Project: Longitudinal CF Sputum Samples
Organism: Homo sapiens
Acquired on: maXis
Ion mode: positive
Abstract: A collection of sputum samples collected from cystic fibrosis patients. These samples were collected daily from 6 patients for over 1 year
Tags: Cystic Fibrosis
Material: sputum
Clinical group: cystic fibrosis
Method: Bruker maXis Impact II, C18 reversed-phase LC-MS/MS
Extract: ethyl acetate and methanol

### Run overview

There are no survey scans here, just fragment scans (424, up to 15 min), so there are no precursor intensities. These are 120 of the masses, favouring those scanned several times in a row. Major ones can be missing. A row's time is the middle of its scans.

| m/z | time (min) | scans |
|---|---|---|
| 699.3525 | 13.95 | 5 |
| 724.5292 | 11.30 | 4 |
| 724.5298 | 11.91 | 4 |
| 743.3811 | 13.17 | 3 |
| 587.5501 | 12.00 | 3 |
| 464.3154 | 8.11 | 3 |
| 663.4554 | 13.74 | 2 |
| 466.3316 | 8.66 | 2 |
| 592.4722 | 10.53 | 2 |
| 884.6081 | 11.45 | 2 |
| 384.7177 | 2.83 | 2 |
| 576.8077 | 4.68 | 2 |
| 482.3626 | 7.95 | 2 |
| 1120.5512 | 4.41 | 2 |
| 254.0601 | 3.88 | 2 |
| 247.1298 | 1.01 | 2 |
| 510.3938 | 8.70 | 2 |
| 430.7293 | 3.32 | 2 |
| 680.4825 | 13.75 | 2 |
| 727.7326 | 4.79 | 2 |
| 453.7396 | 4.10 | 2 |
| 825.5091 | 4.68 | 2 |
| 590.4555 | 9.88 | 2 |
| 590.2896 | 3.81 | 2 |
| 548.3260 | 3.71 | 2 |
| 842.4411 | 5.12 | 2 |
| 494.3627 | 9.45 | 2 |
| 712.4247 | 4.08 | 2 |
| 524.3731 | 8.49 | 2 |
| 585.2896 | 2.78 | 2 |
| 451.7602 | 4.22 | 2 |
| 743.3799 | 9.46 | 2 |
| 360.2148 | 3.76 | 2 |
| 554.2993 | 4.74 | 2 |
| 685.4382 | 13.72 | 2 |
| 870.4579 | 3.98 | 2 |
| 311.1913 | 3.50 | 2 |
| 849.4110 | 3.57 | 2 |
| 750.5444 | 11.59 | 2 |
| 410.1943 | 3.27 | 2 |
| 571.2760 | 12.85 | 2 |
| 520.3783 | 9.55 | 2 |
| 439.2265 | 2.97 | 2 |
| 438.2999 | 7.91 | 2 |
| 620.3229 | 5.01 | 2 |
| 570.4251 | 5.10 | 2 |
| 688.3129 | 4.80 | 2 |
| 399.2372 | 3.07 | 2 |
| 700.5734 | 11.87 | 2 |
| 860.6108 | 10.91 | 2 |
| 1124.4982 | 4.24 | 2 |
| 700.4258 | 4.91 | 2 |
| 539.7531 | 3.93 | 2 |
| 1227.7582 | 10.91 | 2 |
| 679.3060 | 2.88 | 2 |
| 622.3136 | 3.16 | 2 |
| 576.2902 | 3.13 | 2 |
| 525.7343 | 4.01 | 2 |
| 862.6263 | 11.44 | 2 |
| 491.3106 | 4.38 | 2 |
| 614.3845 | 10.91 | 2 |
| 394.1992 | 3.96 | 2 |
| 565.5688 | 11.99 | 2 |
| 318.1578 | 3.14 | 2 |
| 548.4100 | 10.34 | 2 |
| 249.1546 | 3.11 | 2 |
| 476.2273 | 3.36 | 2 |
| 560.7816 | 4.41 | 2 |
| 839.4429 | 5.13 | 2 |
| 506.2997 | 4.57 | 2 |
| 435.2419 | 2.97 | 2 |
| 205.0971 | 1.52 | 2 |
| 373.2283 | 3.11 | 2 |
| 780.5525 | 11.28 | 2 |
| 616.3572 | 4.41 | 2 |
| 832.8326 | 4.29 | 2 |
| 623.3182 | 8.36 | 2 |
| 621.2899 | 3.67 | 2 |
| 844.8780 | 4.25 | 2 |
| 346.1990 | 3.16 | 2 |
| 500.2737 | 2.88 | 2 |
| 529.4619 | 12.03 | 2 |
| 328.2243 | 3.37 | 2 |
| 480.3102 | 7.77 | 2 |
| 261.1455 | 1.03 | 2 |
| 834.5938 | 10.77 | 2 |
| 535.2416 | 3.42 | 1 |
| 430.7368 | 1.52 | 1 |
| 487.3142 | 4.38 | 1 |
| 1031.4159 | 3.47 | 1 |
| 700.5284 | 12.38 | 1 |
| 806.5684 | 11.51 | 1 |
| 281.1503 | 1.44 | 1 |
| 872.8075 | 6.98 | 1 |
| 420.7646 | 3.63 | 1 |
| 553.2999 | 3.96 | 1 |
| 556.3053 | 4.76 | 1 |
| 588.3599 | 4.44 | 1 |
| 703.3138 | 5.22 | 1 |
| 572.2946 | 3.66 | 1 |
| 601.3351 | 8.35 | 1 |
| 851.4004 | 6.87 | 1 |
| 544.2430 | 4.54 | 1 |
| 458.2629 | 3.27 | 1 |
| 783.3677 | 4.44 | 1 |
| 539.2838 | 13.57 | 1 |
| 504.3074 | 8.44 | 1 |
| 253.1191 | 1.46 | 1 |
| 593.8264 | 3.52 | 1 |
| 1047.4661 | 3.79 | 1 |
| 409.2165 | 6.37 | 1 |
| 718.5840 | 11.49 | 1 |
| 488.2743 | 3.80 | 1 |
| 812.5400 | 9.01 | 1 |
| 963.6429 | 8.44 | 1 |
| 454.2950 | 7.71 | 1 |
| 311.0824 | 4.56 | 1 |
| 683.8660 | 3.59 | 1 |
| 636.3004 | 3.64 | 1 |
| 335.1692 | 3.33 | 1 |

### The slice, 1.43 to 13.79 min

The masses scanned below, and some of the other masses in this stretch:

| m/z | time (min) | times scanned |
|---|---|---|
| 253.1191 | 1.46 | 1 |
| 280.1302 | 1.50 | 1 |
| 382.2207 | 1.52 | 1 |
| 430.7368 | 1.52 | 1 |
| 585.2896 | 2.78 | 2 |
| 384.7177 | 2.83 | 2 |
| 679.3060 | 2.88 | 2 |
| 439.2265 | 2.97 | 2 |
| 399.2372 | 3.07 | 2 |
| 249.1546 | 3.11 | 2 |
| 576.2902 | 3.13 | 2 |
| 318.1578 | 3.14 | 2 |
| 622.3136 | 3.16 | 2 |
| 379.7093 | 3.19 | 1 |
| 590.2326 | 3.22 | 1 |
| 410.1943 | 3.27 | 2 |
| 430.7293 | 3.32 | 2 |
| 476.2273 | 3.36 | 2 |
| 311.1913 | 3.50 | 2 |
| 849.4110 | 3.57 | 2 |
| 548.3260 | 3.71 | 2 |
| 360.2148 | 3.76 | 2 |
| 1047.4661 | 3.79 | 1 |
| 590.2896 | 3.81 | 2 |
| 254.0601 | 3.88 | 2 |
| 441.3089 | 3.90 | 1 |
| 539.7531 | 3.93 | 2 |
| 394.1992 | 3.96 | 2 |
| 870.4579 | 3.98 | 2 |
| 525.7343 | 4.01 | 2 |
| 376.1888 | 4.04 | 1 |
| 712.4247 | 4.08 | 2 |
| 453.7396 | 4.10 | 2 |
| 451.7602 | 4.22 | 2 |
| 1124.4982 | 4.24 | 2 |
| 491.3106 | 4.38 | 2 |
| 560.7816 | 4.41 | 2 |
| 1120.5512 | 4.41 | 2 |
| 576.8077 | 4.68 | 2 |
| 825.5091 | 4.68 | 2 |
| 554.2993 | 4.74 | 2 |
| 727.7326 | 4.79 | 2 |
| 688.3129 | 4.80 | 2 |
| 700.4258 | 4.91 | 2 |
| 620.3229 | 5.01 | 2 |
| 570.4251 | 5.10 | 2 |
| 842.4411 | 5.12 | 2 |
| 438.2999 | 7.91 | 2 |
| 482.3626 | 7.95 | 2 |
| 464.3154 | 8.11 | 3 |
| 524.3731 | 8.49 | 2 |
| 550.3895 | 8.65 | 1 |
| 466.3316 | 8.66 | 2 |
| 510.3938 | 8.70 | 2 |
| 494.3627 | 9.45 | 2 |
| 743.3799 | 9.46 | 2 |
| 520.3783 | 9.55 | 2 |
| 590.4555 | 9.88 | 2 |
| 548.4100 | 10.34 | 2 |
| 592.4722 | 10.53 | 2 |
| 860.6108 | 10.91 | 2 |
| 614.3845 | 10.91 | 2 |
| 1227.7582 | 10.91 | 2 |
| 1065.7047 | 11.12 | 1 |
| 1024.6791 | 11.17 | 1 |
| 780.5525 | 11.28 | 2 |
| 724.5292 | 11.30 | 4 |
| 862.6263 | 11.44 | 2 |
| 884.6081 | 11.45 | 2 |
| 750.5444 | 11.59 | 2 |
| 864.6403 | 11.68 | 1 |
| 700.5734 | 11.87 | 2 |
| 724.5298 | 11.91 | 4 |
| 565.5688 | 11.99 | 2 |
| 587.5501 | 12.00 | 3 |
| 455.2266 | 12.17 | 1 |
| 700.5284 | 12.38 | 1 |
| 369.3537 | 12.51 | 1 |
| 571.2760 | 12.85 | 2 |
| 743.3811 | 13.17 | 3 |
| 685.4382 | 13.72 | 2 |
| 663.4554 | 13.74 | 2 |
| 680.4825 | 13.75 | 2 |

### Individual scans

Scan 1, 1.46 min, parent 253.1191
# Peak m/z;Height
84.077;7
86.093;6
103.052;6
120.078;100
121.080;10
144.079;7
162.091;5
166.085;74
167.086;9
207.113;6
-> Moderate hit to Ser-phe, NC(CO)C(=O)NC(Cc1ccccc1)C(=O)O; C12H16N2O4 as [M+H]+. The formula is firmer than the structure.
Fragment ions:
- 162.091 C10H12NO+
- 166.085 C9H12NO2+
- 207.113 C11H15N2O2+

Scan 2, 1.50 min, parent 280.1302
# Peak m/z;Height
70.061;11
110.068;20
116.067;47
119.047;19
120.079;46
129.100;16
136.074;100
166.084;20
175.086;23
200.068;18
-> Ion formula C13H18N3O4+; adduct and structure open. A better scan would help confirm this.

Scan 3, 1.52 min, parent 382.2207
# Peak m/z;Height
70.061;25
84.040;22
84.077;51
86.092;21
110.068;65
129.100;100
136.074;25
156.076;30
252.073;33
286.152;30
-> Small ions: 156.076 C6H10N3O2+. No formula scored well. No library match.

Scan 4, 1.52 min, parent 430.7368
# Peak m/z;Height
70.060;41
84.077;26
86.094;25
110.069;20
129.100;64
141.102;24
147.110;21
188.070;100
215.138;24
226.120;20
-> Small ions: 141.102 C7H13N2O+. No formula scored well. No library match.

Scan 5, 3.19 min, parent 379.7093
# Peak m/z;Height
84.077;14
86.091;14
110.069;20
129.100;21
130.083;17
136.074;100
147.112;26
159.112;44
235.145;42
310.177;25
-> Small ions: 159.112 C7H15N2O2+, 147.112 C6H15N2O2+. No formula scored well. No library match.

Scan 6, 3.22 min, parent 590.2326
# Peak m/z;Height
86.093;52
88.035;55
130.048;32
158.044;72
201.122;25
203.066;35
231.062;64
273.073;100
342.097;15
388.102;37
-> Likely formula C23H35N5O13 ([M+H]+, ion C23H36N5O13+). (p = 0.94).
Structure candidates for C23H35N5O13 [M+H]+, most likely first:
- CCC(C)C(NC(=O)C(CC(=O)O)NC(=O)C(CC(=O)O)NC(=O)C(CC(=O)O)NC(C)=O)C(=O)NC(C)C(=O)O (in silico) (0.19)
- other (0.81)
Fragment ions:
- 158.044 C6H8NO4+
- 201.122 C9H17N2O3+
- 203.066 C7H11N2O5+
- 231.062 C8H11N2O6+
- 273.073 C13H11N3O4+•

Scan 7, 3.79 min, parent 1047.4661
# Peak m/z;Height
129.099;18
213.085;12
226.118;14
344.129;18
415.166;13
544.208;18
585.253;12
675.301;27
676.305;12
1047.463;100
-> No formula scored well. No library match.

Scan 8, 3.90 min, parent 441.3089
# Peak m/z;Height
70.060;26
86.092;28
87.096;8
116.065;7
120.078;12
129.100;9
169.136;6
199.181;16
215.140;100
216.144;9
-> Likely formula C22H40N4O5 ([M+H]+, ion C22H41N4O5+). (p = 0.95).
Structure candidates for C22H40N4O5 [M+H]+, most likely first:
- CCC(C)C(NC(=O)C(N)CC(C)C)C(=O)N1CCCC1C(=O)NC(C(=O)O)C(C)C (in silico) (0.05)
- CC(C)CC(N)C(=O)NC(CC(C)C)C(=O)N1CCCC1C(=O)NC(C(=O)O)C(C)C (in silico) (0.04)
- CCC(C)C(N)C(=O)NC(C(=O)N1CCCC1C(=O)NC(C(=O)O)C(C)C)C(C)CC (in silico) (0.03)
- CCC(C)C(N)C(=O)NC(CC(C)C)C(=O)N1CCCC1C(=O)NC(C(=O)O)C(C)C (in silico) (0.03)
- other (0.85)
Fragment ions:
- 199.181 C11H23N2O+
- 215.140 C13H17N3+•

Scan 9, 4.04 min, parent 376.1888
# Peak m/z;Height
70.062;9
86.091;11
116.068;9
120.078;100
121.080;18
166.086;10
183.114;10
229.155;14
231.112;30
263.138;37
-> Ion formula C19H26N3O5+; adduct and structure open. This ion alone may not settle the call. (p = 0.98).
Fragment ions:
- 166.086 C9H12NO2+
- 229.155 C11H21N2O3+
- 231.112 C13H15N2O2+
- 263.138 C14H19N2O3+

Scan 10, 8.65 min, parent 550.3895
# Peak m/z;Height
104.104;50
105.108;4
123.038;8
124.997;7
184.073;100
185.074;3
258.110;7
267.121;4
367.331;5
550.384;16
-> Probably LPC 20:1, C28H56NO7P, as [M+H]+. A better scan would help confirm this. (p = 0.84).
Fragment ions:
- 184.073 C5H15NO4P+
- 258.110 C8H21NO6P+
- 550.384 C28H57NO7P+ precursor

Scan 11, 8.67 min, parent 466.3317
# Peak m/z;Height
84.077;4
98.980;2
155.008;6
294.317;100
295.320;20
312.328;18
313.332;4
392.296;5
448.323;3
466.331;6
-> Ion formula probably C23H49NO6P+. This ion alone may not settle the call.

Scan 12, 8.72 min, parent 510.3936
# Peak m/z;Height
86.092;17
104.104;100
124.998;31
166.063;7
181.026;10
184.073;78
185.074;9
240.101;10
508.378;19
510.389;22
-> Ion formula C26H57NO6P+; adduct and structure open. A better scan would help confirm this.

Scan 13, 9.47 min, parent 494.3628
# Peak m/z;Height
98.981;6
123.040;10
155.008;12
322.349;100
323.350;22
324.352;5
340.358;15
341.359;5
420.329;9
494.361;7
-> Ion formula probably C27H53KNO4+. This ion alone may not settle the call.

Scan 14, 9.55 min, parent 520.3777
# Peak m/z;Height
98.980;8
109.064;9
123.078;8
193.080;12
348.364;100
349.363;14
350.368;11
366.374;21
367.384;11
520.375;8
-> Ion formula C27H55NO6P+; adduct and structure open. A better scan would help confirm this.

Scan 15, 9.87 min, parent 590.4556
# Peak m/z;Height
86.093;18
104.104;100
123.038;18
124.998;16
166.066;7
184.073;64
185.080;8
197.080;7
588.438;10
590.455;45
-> Ion formula C32H65NO6P+; adduct and structure open. A better scan would help confirm this.

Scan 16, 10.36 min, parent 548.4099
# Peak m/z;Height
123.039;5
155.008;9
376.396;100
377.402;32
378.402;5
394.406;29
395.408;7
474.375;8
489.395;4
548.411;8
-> Ion formula probably C29H59NO6P+. A better scan would help confirm this.

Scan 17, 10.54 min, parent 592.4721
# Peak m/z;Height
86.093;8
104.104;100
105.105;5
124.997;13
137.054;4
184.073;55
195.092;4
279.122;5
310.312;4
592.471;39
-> Ion formula C32H67NO6P+; adduct and structure open. A better scan would help confirm this.

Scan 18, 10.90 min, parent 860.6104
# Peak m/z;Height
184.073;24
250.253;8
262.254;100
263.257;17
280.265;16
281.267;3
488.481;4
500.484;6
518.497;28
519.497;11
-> Ion formula C46H86NO13+; adduct and structure open. A better scan would help confirm this.

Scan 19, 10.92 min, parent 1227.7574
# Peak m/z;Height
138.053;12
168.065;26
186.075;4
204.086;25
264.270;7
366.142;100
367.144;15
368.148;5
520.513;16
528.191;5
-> Tentatively CCCCCCCCCCCCCC=CC(O)C(COC1OC(CO)C(OC2OC(CO)C(OC3OC(CO)C(O)C(O)C3NC(C)=O)C(OC3OC(CO)C(O)C(O)C3O)C2O)C(O)C1O)NC(=O)CCCCCCCCCCCCCCC or a related isomer (C60H110N2O23, [M+H]+). (p = 0.52).
Fragment ions:
- 168.065 C8H10NO3+
- 186.075 C8H12NO4+
- 204.086 C8H14NO5+
- 366.142 C17H22N2O7+•

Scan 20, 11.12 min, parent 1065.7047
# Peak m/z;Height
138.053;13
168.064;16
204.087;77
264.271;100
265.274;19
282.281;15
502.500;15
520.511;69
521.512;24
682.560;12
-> Ion formula probably C54H101N2O18+. This spectrum alone may not be enough to confirm it.

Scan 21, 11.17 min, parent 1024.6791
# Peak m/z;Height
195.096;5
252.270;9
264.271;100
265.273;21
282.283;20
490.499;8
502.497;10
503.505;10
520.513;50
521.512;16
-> Ion formula C52H98NO18+; adduct and structure open. A better scan would help confirm this.

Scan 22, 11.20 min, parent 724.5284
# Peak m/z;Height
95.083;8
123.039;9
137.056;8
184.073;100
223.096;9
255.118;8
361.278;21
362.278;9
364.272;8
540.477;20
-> Ion formula C41H75NO7P+; adduct and structure open. (p = 0.93). Likely class: Glycerophospholipids. A better scan would help confirm this.
Fragment ions:
- 184.073 C5H15NO4P+
- 223.096 C12H15O4+
- 540.477 C36H62NO2+

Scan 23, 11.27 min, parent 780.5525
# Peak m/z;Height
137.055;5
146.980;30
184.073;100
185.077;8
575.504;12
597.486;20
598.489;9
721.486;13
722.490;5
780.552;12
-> Ion formula probably C42H80NNaO8P+. (p = 0.62)

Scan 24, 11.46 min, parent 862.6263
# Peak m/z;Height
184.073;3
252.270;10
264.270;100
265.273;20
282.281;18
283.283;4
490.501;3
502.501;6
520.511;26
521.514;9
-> Ion formula C46H88NO13+; adduct and structure open. A better scan would help confirm this.

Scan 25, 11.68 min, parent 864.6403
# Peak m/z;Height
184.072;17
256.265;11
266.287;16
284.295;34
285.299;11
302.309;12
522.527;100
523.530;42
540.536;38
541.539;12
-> Ion formula C46H90NO13+; adduct and structure open. A better scan would help confirm this.

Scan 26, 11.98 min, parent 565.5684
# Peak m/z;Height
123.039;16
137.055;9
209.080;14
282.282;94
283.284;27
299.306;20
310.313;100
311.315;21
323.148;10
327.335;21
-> Ion formula probably C36H73N2O2+.

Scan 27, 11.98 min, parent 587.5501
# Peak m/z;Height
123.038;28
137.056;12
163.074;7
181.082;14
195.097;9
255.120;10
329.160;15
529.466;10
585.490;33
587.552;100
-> No formula scored well. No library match.

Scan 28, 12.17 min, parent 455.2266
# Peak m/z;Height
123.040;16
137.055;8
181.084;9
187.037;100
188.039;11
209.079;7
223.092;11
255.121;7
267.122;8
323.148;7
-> Likely formula C21H36O9 ([M+Na]+, ion C21H36NaO9+). A better scan would help confirm this. (p = 0.78).
Fragment ions:
- 209.079 C9H14NaO4+
- 267.122 C14H19O5+

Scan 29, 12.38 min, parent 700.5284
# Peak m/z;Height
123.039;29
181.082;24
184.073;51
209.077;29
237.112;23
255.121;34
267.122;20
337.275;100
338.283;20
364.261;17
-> Ion formula probably C39H75NO7P+. A better scan would help confirm this.

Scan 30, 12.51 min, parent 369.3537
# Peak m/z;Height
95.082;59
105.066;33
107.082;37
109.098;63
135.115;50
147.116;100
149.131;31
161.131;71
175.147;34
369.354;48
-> Ion formula C27H45+; adduct and structure open. A better scan would help confirm this. Much of the strong signal is not assigned to this ion.

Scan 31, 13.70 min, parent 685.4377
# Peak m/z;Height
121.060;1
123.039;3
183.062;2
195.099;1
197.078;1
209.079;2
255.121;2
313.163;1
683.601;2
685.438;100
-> Ion formula C42H63NaO4P+; adduct and structure open. This ion alone may not settle the call.

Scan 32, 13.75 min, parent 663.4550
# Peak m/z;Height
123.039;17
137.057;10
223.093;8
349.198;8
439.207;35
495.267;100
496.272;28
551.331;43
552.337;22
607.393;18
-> Ion formula C42H64O4P+; adduct and structure open. A better scan would help confirm this.

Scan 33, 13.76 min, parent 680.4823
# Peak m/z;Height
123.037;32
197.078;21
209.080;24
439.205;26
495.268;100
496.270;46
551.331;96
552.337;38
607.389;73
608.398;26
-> Ion formula probably C42H67NO4P+. A better scan would help confirm this.

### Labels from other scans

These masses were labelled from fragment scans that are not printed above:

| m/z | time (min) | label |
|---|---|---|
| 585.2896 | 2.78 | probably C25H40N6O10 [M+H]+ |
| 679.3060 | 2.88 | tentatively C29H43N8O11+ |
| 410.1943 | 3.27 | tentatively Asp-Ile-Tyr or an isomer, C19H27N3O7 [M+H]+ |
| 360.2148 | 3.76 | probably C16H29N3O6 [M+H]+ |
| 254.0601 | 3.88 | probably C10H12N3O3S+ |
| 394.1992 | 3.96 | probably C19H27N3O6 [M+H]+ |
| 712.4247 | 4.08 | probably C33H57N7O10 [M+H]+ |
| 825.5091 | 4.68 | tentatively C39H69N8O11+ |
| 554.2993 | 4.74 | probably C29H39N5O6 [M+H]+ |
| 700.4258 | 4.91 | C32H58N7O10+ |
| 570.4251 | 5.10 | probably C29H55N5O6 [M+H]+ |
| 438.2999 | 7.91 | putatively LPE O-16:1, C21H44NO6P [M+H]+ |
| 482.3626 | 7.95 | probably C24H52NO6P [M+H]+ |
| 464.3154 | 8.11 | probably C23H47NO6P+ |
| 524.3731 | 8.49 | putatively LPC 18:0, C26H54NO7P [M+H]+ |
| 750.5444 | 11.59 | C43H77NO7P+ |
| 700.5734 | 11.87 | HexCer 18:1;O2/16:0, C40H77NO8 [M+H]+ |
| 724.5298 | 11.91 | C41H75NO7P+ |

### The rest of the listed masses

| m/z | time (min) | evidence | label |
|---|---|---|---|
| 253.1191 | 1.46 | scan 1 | tentatively Ser-phe or an isomer, C12H16N2O4 [M+H]+ |
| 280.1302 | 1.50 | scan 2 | probably C13H18N3O4+ |
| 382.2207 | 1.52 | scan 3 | not assigned |
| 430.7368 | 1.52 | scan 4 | not assigned |
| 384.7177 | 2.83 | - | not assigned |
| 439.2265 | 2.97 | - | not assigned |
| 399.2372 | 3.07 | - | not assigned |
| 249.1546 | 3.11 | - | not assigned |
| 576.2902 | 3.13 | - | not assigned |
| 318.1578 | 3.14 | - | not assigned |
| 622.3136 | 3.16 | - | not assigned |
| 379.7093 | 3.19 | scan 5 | not assigned |
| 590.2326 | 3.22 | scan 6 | probably C23H35N5O13 [M+H]+ |
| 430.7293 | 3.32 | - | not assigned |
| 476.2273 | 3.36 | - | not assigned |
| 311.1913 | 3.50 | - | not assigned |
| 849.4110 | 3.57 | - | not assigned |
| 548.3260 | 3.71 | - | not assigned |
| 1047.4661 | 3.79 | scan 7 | not assigned |
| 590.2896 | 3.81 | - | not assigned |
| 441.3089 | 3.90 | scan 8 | probably C22H40N4O5 [M+H]+ |
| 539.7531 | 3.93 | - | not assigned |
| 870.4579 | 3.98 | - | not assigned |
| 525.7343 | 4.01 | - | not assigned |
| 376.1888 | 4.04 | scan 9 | probably C19H26N3O5+ |
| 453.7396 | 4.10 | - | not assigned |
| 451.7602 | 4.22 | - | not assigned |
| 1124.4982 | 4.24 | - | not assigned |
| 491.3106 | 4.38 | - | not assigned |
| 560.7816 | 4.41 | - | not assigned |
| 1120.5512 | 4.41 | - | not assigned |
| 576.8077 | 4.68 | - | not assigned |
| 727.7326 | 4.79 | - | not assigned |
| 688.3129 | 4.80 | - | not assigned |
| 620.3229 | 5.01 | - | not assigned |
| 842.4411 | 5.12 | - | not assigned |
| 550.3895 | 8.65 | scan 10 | likely LPC 20:1, C28H56NO7P [M+H]+ |
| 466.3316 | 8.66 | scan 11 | tentatively C23H49NO6P+ |
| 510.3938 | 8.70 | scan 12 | probably C26H57NO6P+ |
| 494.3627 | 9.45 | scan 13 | tentatively C27H53KNO4+ |
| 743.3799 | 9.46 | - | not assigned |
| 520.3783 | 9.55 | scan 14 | probably C27H55NO6P+ |
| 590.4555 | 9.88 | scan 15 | probably C32H65NO6P+ |
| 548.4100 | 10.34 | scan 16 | tentatively C29H59NO6P+ |
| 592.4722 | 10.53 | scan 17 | probably C32H67NO6P+ |
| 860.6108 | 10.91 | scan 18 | probably C46H86NO13+ |
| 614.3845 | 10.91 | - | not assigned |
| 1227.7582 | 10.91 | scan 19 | tentatively CCCCCCCCCCCCCC=CC(O)C(COC1OC(CO)C(OC2OC(CO)C(OC3OC(CO)C(O)C(O)C3NC(C)=O)C(OC3OC(CO)C(O)C(O)C3O)C2O)C(O)C1O)NC(=O)CCCCCCCCCCCCCCC or an isomer, C60H110N2O23 [M+H]+ |
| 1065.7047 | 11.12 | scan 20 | tentatively C54H101N2O18+ |
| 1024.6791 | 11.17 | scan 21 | probably C52H98NO18+ |
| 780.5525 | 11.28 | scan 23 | tentatively C42H80NNaO8P+ |
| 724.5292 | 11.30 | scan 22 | probably C41H75NO7P+ |
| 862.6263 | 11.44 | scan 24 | probably C46H88NO13+ |
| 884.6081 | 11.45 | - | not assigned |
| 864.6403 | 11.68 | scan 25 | probably C46H90NO13+ |
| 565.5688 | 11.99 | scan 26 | tentatively C36H73N2O2+ |
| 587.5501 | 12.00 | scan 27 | not assigned |
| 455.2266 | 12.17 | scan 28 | probably C21H36O9 [M+Na]+ |
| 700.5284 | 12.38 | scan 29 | tentatively C39H75NO7P+ |
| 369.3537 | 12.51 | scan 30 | probably C27H45+ (the spectrum may be mixed) |
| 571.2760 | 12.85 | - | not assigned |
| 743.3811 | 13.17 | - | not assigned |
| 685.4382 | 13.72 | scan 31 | probably C42H63NaO4P+ |
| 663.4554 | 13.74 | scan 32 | probably C42H64O4P+ |
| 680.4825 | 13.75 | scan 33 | tentatively C42H67NO4P+ |